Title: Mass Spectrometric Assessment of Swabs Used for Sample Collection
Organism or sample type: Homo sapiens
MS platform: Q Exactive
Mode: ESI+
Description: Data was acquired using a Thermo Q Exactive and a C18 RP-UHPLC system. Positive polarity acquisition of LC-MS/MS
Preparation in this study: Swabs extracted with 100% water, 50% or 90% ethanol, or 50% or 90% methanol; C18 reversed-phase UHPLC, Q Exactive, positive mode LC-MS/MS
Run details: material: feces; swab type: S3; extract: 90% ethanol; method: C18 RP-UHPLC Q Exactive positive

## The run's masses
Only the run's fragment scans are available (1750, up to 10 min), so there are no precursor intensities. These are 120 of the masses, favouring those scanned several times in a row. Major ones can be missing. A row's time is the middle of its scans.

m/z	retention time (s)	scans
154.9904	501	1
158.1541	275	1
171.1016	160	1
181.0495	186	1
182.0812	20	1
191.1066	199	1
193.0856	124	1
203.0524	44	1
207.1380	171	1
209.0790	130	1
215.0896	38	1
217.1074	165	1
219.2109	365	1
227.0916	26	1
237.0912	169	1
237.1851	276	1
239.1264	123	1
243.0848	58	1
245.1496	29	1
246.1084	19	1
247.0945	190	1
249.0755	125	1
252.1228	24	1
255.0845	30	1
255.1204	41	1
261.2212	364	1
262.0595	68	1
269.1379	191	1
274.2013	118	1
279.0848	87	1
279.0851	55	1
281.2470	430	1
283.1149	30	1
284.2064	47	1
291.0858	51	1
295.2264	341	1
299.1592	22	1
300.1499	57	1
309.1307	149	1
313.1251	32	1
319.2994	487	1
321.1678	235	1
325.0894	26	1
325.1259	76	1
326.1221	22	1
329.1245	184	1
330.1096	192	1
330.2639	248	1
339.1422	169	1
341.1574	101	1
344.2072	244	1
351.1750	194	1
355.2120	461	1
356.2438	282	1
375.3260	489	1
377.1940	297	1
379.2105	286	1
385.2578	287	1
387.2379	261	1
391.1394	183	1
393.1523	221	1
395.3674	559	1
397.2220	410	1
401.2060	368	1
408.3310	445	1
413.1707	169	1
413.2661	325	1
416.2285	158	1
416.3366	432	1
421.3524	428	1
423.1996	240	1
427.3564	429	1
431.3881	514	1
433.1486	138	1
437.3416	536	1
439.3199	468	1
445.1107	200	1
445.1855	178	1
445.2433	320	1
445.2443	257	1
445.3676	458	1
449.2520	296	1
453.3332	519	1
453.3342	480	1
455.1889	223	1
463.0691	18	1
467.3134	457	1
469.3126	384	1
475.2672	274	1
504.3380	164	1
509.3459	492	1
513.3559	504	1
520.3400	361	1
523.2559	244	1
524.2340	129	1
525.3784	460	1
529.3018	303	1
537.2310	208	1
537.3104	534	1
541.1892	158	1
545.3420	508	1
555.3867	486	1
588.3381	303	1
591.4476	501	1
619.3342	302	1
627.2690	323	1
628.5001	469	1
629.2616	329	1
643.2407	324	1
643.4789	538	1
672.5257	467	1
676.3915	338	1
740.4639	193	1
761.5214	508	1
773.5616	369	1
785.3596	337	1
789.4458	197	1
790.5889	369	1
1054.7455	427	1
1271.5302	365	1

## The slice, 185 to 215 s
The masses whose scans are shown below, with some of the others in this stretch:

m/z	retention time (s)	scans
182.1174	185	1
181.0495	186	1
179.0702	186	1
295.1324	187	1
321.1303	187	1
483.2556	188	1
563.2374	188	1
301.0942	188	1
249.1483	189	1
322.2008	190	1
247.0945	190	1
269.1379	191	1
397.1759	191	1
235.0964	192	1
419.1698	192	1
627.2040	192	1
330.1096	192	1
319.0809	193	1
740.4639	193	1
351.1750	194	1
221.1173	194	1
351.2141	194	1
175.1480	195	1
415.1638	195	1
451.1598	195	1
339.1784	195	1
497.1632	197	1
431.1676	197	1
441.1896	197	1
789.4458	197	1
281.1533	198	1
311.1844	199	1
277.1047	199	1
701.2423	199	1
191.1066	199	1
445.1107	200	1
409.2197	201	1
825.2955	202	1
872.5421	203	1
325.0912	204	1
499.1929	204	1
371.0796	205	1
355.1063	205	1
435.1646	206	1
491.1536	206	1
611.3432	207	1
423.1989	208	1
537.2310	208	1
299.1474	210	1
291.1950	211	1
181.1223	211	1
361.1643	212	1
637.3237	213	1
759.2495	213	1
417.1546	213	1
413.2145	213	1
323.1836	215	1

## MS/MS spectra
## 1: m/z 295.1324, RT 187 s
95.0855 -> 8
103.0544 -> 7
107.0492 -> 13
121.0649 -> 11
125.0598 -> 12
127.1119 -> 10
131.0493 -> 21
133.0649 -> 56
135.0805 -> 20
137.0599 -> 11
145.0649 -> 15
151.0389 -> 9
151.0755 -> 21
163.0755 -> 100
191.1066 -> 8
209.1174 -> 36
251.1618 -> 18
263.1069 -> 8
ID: Best ion formula, uncertain: C19H19O3+. Estimated probability 0.56.
Annotated peaks: 95.0855 C7H11+ | 103.0544 C8H7+ | 107.0492 C7H7O+ | 121.0649 C8H9O+ | 125.0598 C7H9O2+ | 131.0493 C9H7O+ | 133.0649 C9H9O+ | 135.0805 C9H11O+ | 137.0599 C8H9O2+ | 145.0649 C10H9O+ | 151.0389 C8H7O3+ | 151.0755 C9H11O2+ | 163.0755 C10H11O2+ | 191.1066 C12H15O2+ | 263.1069 C18H15O2+

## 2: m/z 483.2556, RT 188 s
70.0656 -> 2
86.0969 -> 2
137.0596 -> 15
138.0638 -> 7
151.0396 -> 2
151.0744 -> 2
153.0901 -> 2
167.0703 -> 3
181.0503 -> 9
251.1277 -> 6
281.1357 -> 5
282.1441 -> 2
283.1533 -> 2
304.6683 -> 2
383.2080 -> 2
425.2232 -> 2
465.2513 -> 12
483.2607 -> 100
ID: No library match. No formula scored well. Low-mass fragments fit 86.0969 C5H12N+, 70.0656 C4H8N+.

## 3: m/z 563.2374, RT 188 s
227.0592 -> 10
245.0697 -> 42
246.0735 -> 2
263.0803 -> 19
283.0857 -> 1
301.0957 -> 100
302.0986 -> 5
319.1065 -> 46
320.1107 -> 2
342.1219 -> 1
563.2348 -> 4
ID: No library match. Ranked ion formulas (unconfirmed): C27H41NaO9P+ 0.24.

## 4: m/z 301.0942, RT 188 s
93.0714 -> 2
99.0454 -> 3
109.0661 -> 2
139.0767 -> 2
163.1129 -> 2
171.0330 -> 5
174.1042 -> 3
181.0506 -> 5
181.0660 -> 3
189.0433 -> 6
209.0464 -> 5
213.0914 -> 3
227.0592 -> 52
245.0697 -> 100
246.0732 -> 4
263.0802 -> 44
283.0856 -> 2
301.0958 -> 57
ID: Likely metal adduct ion. Estimated probability 0.64.

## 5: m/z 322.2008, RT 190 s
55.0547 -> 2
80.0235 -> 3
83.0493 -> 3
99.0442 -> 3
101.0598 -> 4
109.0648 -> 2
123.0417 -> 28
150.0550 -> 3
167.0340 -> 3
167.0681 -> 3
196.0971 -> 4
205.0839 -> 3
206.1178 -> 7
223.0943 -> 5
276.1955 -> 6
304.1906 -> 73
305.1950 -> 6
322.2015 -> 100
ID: Likely formula C18H27NO4 ([M+H]+, ion C18H28NO4+). Estimated probability 0.74.
Annotated peaks: 101.0598 C5H9O2+ | 150.0550 C8H8NO2+ | 196.0971 C10H14NO3+ | 206.1178 C12H16NO2+ | 276.1955 C17H26NO2+ | 304.1906 C18H26NO3+ | 322.2015 C18H28NO4+ precursor
Structure candidates for C18H27NO4 [M+H]+, most likely first: 7-[5-[(E)-3-oxooct-1-enyl]-1,3-oxazol-4-yl]heptanoic acid, CCCCCC(=O)C=Cc1ocnc1CCCCCCC(=O)O: 0.05 | 4-(10-carboxydecylamino)benzoic acid, O=C(O)CCCCCCCCCCNc1ccc(C(=O)O)cc1: 0.05 | none of these: 0.90

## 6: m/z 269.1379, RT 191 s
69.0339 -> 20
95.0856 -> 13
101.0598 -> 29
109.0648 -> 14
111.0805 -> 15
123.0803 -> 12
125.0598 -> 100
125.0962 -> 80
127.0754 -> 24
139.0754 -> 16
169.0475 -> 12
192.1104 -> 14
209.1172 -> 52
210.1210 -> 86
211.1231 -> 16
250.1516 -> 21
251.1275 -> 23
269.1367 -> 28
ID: Likely formula C14H20O5 ([M+H]+, ion C14H21O5+). Estimated probability 0.84.
Annotated peaks: 69.0339 C4H5O+ | 95.0856 C7H11+ | 101.0598 C5H9O2+ | 109.0648 C7H9O+ | 111.0805 C7H11O+ | 123.0803 C8H11O+ | 125.0598 C7H9O2+ | 127.0754 C7H11O2+ | 139.0754 C8H11O2+ | 209.1172 C12H17O3+ | 251.1275 C14H19O4+ | 269.1367 C14H21O5+ precursor

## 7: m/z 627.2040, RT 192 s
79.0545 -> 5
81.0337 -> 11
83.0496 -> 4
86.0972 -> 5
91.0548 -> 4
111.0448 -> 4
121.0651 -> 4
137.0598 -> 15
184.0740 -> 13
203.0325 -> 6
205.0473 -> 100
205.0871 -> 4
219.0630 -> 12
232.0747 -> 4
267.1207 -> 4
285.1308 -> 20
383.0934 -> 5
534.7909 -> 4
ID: Best ion formula, uncertain: C30H36NaO13+. Estimated probability 0.63.
Annotated peaks: 79.0545 C6H7+ | 81.0337 C5H5O+ | 83.0496 C5H7O+ | 111.0448 C6H7O2+ | 121.0651 C8H9O+ | 137.0598 C8H9O2+ | 203.0325 C9H8NaO4+ | 205.0473 C9H10NaO4+ | 205.0871 C12H13O3+ | 219.0630 C10H12NaO4+ | 267.1207 C12H20NaO5+ | 285.1308 C12H22NaO6+

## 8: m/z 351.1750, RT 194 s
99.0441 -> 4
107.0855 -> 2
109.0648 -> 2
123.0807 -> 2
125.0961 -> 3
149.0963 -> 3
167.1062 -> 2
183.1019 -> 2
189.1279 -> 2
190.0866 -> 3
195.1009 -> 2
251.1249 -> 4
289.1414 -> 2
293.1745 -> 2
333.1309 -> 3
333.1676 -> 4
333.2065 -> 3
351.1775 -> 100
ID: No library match. No formula scored well. Low-mass fragments fit 149.0963 C10H13O+, 123.0807 C8H11O+, 109.0648 C7H9O+, 107.0855 C8H11+, 99.0441 C5H7O2+.

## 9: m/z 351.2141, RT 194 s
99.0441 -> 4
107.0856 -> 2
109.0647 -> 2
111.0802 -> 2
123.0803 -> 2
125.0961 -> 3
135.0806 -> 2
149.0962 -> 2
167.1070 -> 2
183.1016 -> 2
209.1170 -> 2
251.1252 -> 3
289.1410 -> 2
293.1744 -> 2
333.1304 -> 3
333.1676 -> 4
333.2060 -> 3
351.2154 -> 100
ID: Best ion formula, uncertain: C18H32NaO5+. This spectrum alone may not be enough to confirm it. Estimated probability 0.65.
Annotated peaks: 99.0441 C5H7O2+ | 107.0856 C8H11+ | 109.0647 C7H9O+ | 111.0802 C7H11O+ | 123.0803 C8H11O+ | 135.0806 C9H11O+ | 149.0962 C10H13O+ | 167.1070 C10H15O2+ | 183.1016 C10H15O3+ | 209.1170 C12H17O3+ | 251.1252 C12H20NaO4+ | 351.2154 C18H32NaO5+ precursor

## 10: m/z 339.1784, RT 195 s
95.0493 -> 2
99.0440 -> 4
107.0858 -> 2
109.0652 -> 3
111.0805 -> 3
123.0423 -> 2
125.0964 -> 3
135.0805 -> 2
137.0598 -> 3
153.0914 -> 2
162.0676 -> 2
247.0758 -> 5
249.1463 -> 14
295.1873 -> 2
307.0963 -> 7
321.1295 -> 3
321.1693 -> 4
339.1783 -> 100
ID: Best ion formula, uncertain: C16H28NaO6+. This scan alone may not settle the call. Estimated probability 0.70.
Annotated peaks: 95.0493 C6H7O+ | 99.0440 C5H7O2+ | 107.0858 C8H11+ | 109.0652 C7H9O+ | 111.0805 C7H11O+ | 123.0423 C5H8NaO2+ | 135.0805 C9H11O+ | 137.0598 C8H9O2+ | 153.0914 C9H13O2+ | 162.0676 C10H10O2+• | 249.1463 C13H22NaO3+ | 295.1873 C15H28NaO4+ | 339.1783 C16H28NaO6+ precursor

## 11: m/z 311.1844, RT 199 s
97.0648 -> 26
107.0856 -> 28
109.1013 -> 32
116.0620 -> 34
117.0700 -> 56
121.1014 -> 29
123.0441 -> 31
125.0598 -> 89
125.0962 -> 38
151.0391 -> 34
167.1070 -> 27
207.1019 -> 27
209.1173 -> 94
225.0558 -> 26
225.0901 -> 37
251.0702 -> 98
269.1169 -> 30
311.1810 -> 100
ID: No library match. No formula scored well. Low-mass fragments fit 125.0598 C7H9O2+, 123.0441 C7H7O2+, 117.0700 C9H9+, 109.1013 C8H13+, 107.0856 C8H11+, 97.0648 C6H9O+.

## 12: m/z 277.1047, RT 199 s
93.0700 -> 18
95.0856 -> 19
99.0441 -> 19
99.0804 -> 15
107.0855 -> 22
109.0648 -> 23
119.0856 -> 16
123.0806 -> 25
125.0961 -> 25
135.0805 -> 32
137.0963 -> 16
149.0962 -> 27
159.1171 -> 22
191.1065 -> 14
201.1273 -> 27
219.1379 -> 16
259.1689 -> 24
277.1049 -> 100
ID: Best ion formula, uncertain: C13H18NaO5+. Estimated probability 0.72.
Annotated peaks: 93.0700 C7H9+ | 95.0856 C7H11+ | 99.0441 C5H7O2+ | 99.0804 C6H11O+ | 107.0855 C8H11+ | 109.0648 C7H9O+ | 119.0856 C9H11+ | 123.0806 C8H11O+ | 135.0805 C9H11O+ | 137.0963 C9H13O+ | 149.0962 C10H13O+ | 159.1171 C12H15+ | 191.1065 C12H15O2+ | 277.1049 C13H18NaO5+ precursor

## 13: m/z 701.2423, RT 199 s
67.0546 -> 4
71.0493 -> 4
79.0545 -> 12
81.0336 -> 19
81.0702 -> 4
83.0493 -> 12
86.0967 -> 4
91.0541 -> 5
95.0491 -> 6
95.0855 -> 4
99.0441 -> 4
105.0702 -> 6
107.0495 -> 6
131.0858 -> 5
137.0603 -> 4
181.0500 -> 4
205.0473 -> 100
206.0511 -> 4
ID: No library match. No formula scored well. Low-mass fragments fit 107.0495 C7H7O+, 105.0702 C8H9+, 95.0491 C6H7O+, 83.0493 C5H7O+, 81.0336 C5H5O+, 79.0545 C6H7+.

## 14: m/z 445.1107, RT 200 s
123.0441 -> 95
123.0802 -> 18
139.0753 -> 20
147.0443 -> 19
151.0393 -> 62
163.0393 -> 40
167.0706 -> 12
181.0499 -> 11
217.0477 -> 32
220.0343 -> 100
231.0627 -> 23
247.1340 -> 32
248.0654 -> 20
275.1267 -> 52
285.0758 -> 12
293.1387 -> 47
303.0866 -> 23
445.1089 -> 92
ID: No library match. No formula scored well. Low-mass fragments fit 167.0706 C9H11O3+, 123.0802 C8H11O+, 123.0441 C7H7O2+.

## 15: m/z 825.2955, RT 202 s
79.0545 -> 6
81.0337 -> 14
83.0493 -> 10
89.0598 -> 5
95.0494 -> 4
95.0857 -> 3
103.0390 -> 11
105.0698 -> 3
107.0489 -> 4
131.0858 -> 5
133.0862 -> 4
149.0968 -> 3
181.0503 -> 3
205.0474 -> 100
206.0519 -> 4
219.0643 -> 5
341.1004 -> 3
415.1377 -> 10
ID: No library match. No formula scored well. Low-mass fragments fit 103.0390 C4H7O3+, 83.0493 C5H7O+, 81.0337 C5H5O+, 79.0545 C6H7+.

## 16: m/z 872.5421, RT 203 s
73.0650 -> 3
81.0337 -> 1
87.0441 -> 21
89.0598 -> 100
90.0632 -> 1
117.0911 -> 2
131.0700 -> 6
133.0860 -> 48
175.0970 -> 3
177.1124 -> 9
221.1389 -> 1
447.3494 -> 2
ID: Likely OCCOCCOCCOCCOCCOCCOCCOCCOCCOCCOCCOCCOCCOCCOCCOCCOCCOCCOCCO (C38H78O20, [M+NH4]+). Estimated probability 0.73. Likely class: Organooxygen compounds.
Annotated peaks: 87.0441 C4H7O2+ | 89.0598 C4H9O2+ (*CCOCCO) | 131.0700 C6H11O3+ | 133.0860 C6H13O3+ (*CCOCCOCCO) | 177.1124 C8H17O4+ (*CCOCCOCCOCCO)
Structure candidates for C38H78O20 [M+NH4]+, most likely first: OCCOCCOCCOCCOCCOCCOCCOCCOCCOCCOCCOCCOCCOCCOCCOCCOCCOCCOCCO: 0.73 | none of these: 0.27

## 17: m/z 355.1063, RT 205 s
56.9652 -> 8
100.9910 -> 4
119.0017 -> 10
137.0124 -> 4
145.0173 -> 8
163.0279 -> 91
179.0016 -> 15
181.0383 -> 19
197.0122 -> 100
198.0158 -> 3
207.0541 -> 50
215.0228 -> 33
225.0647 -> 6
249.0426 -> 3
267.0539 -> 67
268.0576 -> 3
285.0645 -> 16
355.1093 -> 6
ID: Likely metal adduct ion. Estimated probability 0.88.

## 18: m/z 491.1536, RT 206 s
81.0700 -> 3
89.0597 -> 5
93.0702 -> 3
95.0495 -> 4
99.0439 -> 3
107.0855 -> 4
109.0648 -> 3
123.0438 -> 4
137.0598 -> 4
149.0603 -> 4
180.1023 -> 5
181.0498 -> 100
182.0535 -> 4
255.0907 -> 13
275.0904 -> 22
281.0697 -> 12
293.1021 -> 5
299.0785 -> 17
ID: Best ion formula, uncertain: C24H27O11+. Estimated probability 0.80.
Annotated peaks: 89.0597 C4H9O2+ | 137.0598 C8H9O2+ | 149.0603 C9H9O2+ | 181.0498 C9H9O4+ | 293.1021 C15H17O6+

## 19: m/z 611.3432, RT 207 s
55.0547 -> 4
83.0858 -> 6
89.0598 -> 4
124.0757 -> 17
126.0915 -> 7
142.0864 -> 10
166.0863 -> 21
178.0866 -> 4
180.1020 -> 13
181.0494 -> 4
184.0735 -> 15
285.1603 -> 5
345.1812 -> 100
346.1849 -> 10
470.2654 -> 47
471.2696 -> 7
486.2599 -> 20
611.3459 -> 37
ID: Likely formula C33H46N4O7 ([M+H]+, ion C33H47N4O7+). Estimated probability 0.86.
Annotated peaks: 55.0547 C4H7+ | 83.0858 C6H11+ | 124.0757 C7H10NO+ | 126.0915 C7H12NO+ | 142.0864 C7H12NO2+ | 166.0863 C9H12NO2+ | 178.0866 C10H12NO2+ | 180.1020 C10H14NO2+ | 181.0494 C9H9O4+ | 285.1603 C17H21N2O2+ | 345.1812 C19H25N2O4+ | 470.2654 C26H36N3O5+ | 486.2599 C26H36N3O6+ | 611.3459 C33H47N4O7+ precursor
Structure candidates for C33H46N4O7 [M+H]+, most likely first: CCC1C(C=C2NC(Cc3[nH]c(CC4NC(=O)C(C(C)O)=C4C)c(C)c3CCC(=O)O)=C(CCC(=O)O)C2C)NC(=O)C1C: 0.09 | CCC1C(CC2=NC(Cc3[nH]c(CC4NC(=O)C(CCO)=C4C)c(C)c3CCC(=O)O)C(CCC(=O)O)=C2C)NC(=O)C1C (in silico): 0.07 | CCC1=C(C)C(Cc2[nH]c(Cc3[nH]c(CC4NC(=O)C(C)C4CCO)c(C)c3CCC(=O)O)c(CCC(=O)O)c2C)NC1=O (in silico): 0.04 | none of these: 0.80

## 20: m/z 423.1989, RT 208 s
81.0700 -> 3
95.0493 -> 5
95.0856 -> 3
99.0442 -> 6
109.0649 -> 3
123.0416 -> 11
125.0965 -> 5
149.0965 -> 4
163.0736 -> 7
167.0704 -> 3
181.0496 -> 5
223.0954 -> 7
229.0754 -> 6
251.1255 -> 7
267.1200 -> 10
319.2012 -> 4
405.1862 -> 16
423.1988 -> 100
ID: Likely formula C20H32O8 ([M+Na]+, ion C20H32NaO8+). Estimated probability 0.78.
Annotated peaks: 81.0700 C6H9+ | 95.0493 C6H7O+ | 95.0856 C7H11+ | 99.0442 C5H7O2+ | 109.0649 C7H9O+ | 123.0416 C5H8NaO2+ | 149.0965 C10H13O+ | 163.0736 C8H12NaO2+ | 167.0704 C9H11O3+ | 181.0496 C9H9O4+ | 251.1255 C12H20NaO4+ | 267.1200 C12H20NaO5+ | 423.1988 C20H32NaO8+ precursor

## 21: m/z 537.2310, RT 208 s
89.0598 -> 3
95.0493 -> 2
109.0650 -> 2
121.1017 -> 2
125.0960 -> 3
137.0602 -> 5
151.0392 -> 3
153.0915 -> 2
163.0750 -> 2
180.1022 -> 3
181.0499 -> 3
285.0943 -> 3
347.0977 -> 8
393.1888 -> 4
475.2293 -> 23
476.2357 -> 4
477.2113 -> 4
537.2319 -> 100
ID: Likely formula C25H38O11 ([M+Na]+, ion C25H38NaO11+). This scan alone may not settle the call. Estimated probability 0.89.
Annotated peaks: 89.0598 C4H9O2+ | 95.0493 C6H7O+ | 109.0650 C7H9O+ | 137.0602 C8H9O2+ | 151.0392 C8H7O3+ | 153.0915 C9H13O2+ | 163.0750 C10H11O2+ | 181.0499 C9H9O4+ | 285.0943 C11H18NaO7+ | 347.0977 C14H19O10+ | 393.1888 C19H30NaO7+ | 475.2293 C24H36NaO8+ | 537.2319 C25H38NaO11+ precursor
Structure candidates for C25H38O11 [M+Na]+, most likely first: CC1=CC(=O)CC(C)(C)C1C=CC(C)OC1OC(COC(=O)CC(C)(O)CC(=O)O)C(O)C(O)C1O (in silico): 0.12 | none of these: 0.88

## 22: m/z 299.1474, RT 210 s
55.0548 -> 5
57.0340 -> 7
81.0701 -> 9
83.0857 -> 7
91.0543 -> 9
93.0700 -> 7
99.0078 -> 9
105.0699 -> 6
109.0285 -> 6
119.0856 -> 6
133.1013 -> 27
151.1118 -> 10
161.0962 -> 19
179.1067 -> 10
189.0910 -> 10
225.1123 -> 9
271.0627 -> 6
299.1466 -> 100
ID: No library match. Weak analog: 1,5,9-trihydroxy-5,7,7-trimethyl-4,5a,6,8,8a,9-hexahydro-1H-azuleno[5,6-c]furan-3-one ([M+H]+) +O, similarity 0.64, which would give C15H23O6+. No formula scored well. Low-mass fragments fit 151.1118 C10H15O+, 133.1013 C10H13+, 119.0856 C9H11+, 109.0285 C6H5O2+, 105.0699 C8H9+, 99.0078 C4H3O3+, 93.0700 C7H9+, 91.0543 C7H7+, 83.0857 C6H11+, 81.0701 C6H9+, 57.0340 C3H5O+, 55.0548 C4H7+.

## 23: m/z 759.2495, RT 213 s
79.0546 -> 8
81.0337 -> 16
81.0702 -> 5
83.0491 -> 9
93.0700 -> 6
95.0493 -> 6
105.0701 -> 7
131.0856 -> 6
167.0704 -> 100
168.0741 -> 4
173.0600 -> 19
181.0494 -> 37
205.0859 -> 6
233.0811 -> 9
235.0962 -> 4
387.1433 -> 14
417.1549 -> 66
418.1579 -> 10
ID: Best ion formula, uncertain: C37H43O17+. Another ion of the same compound would help confirm this. Estimated probability 0.60.
Annotated peaks: 79.0546 C6H7+ | 81.0337 C5H5O+ | 81.0702 C6H9+ | 83.0491 C5H7O+ | 93.0700 C7H9+ | 95.0493 C6H7O+ | 105.0701 C8H9+ | 131.0856 C10H11+ | 167.0704 C9H11O3+ | 173.0600 C11H9O2+ | 181.0494 C9H9O4+ | 205.0859 C12H13O3+ | 233.0811 C13H13O4+ | 235.0962 C13H15O4+ | 387.1433 C21H23O7+ | 417.1549 C22H25O8+

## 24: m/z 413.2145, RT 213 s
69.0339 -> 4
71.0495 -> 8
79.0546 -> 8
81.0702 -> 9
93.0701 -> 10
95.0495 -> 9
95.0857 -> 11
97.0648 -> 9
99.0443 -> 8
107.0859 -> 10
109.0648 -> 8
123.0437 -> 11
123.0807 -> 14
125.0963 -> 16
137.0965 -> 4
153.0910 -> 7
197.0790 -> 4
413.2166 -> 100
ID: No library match. Ranked ion formulas (unconfirmed): C25H33O3S+ 0.34; C19H34NaO8+ 0.17. Low-mass fragments fit 137.0965 C9H13O+, 123.0807 C8H11O+, 109.0648 C7H9O+, 107.0859 C8H11+, 99.0443 C5H7O2+, 97.0648 C6H9O+, 95.0857 C7H11+, 95.0495 C6H7O+, 93.0701 C7H9+, 81.0702 C6H9+, 79.0546 C6H7+, 71.0495 C4H7O+, 69.0339 C4H5O+.

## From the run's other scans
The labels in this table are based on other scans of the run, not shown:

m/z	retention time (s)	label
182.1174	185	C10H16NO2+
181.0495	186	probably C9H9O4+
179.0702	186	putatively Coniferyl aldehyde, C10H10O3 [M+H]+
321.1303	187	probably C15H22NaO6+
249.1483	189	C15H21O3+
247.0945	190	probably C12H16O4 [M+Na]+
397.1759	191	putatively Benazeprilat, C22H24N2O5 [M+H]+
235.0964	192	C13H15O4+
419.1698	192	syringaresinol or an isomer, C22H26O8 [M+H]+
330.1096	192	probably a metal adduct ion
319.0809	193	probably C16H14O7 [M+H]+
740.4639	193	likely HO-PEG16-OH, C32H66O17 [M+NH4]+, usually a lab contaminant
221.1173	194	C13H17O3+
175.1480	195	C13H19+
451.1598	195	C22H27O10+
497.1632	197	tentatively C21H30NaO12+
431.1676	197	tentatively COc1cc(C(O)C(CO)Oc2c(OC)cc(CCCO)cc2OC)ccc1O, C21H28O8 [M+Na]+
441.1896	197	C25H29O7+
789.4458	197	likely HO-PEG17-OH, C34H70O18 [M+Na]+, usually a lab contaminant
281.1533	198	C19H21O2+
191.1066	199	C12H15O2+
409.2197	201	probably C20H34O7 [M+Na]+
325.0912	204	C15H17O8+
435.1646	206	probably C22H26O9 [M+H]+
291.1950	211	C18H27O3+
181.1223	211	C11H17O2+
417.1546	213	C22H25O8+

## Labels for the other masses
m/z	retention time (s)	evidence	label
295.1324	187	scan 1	tentatively C19H19O3+
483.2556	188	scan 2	unknown
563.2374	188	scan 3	unknown
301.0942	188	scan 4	probably a metal adduct ion
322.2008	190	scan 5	probably C18H27NO4 [M+H]+
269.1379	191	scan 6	probably C14H20O5 [M+H]+
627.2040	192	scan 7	tentatively C30H36NaO13+
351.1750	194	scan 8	unknown
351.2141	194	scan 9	tentatively C18H32NaO5+
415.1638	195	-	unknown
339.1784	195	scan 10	tentatively C16H28NaO6+
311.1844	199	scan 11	unknown
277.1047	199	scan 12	tentatively C13H18NaO5+
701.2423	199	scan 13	unknown
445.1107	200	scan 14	unknown
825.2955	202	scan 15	unknown
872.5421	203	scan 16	likely OCCOCCOCCOCCOCCOCCOCCOCCOCCOCCOCCOCCOCCOCCOCCOCCOCCOCCOCCO, C38H78O20 [M+NH4]+, usually a lab contaminant
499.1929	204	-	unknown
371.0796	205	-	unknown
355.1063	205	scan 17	probably a metal adduct ion
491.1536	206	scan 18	tentatively C24H27O11+
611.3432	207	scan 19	probably C33H46N4O7 [M+H]+
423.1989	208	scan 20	probably C20H32O8 [M+Na]+
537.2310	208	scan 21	probably C25H38O11 [M+Na]+
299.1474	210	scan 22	unknown
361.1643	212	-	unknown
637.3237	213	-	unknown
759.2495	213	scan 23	tentatively C37H43O17+
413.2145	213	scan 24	unknown
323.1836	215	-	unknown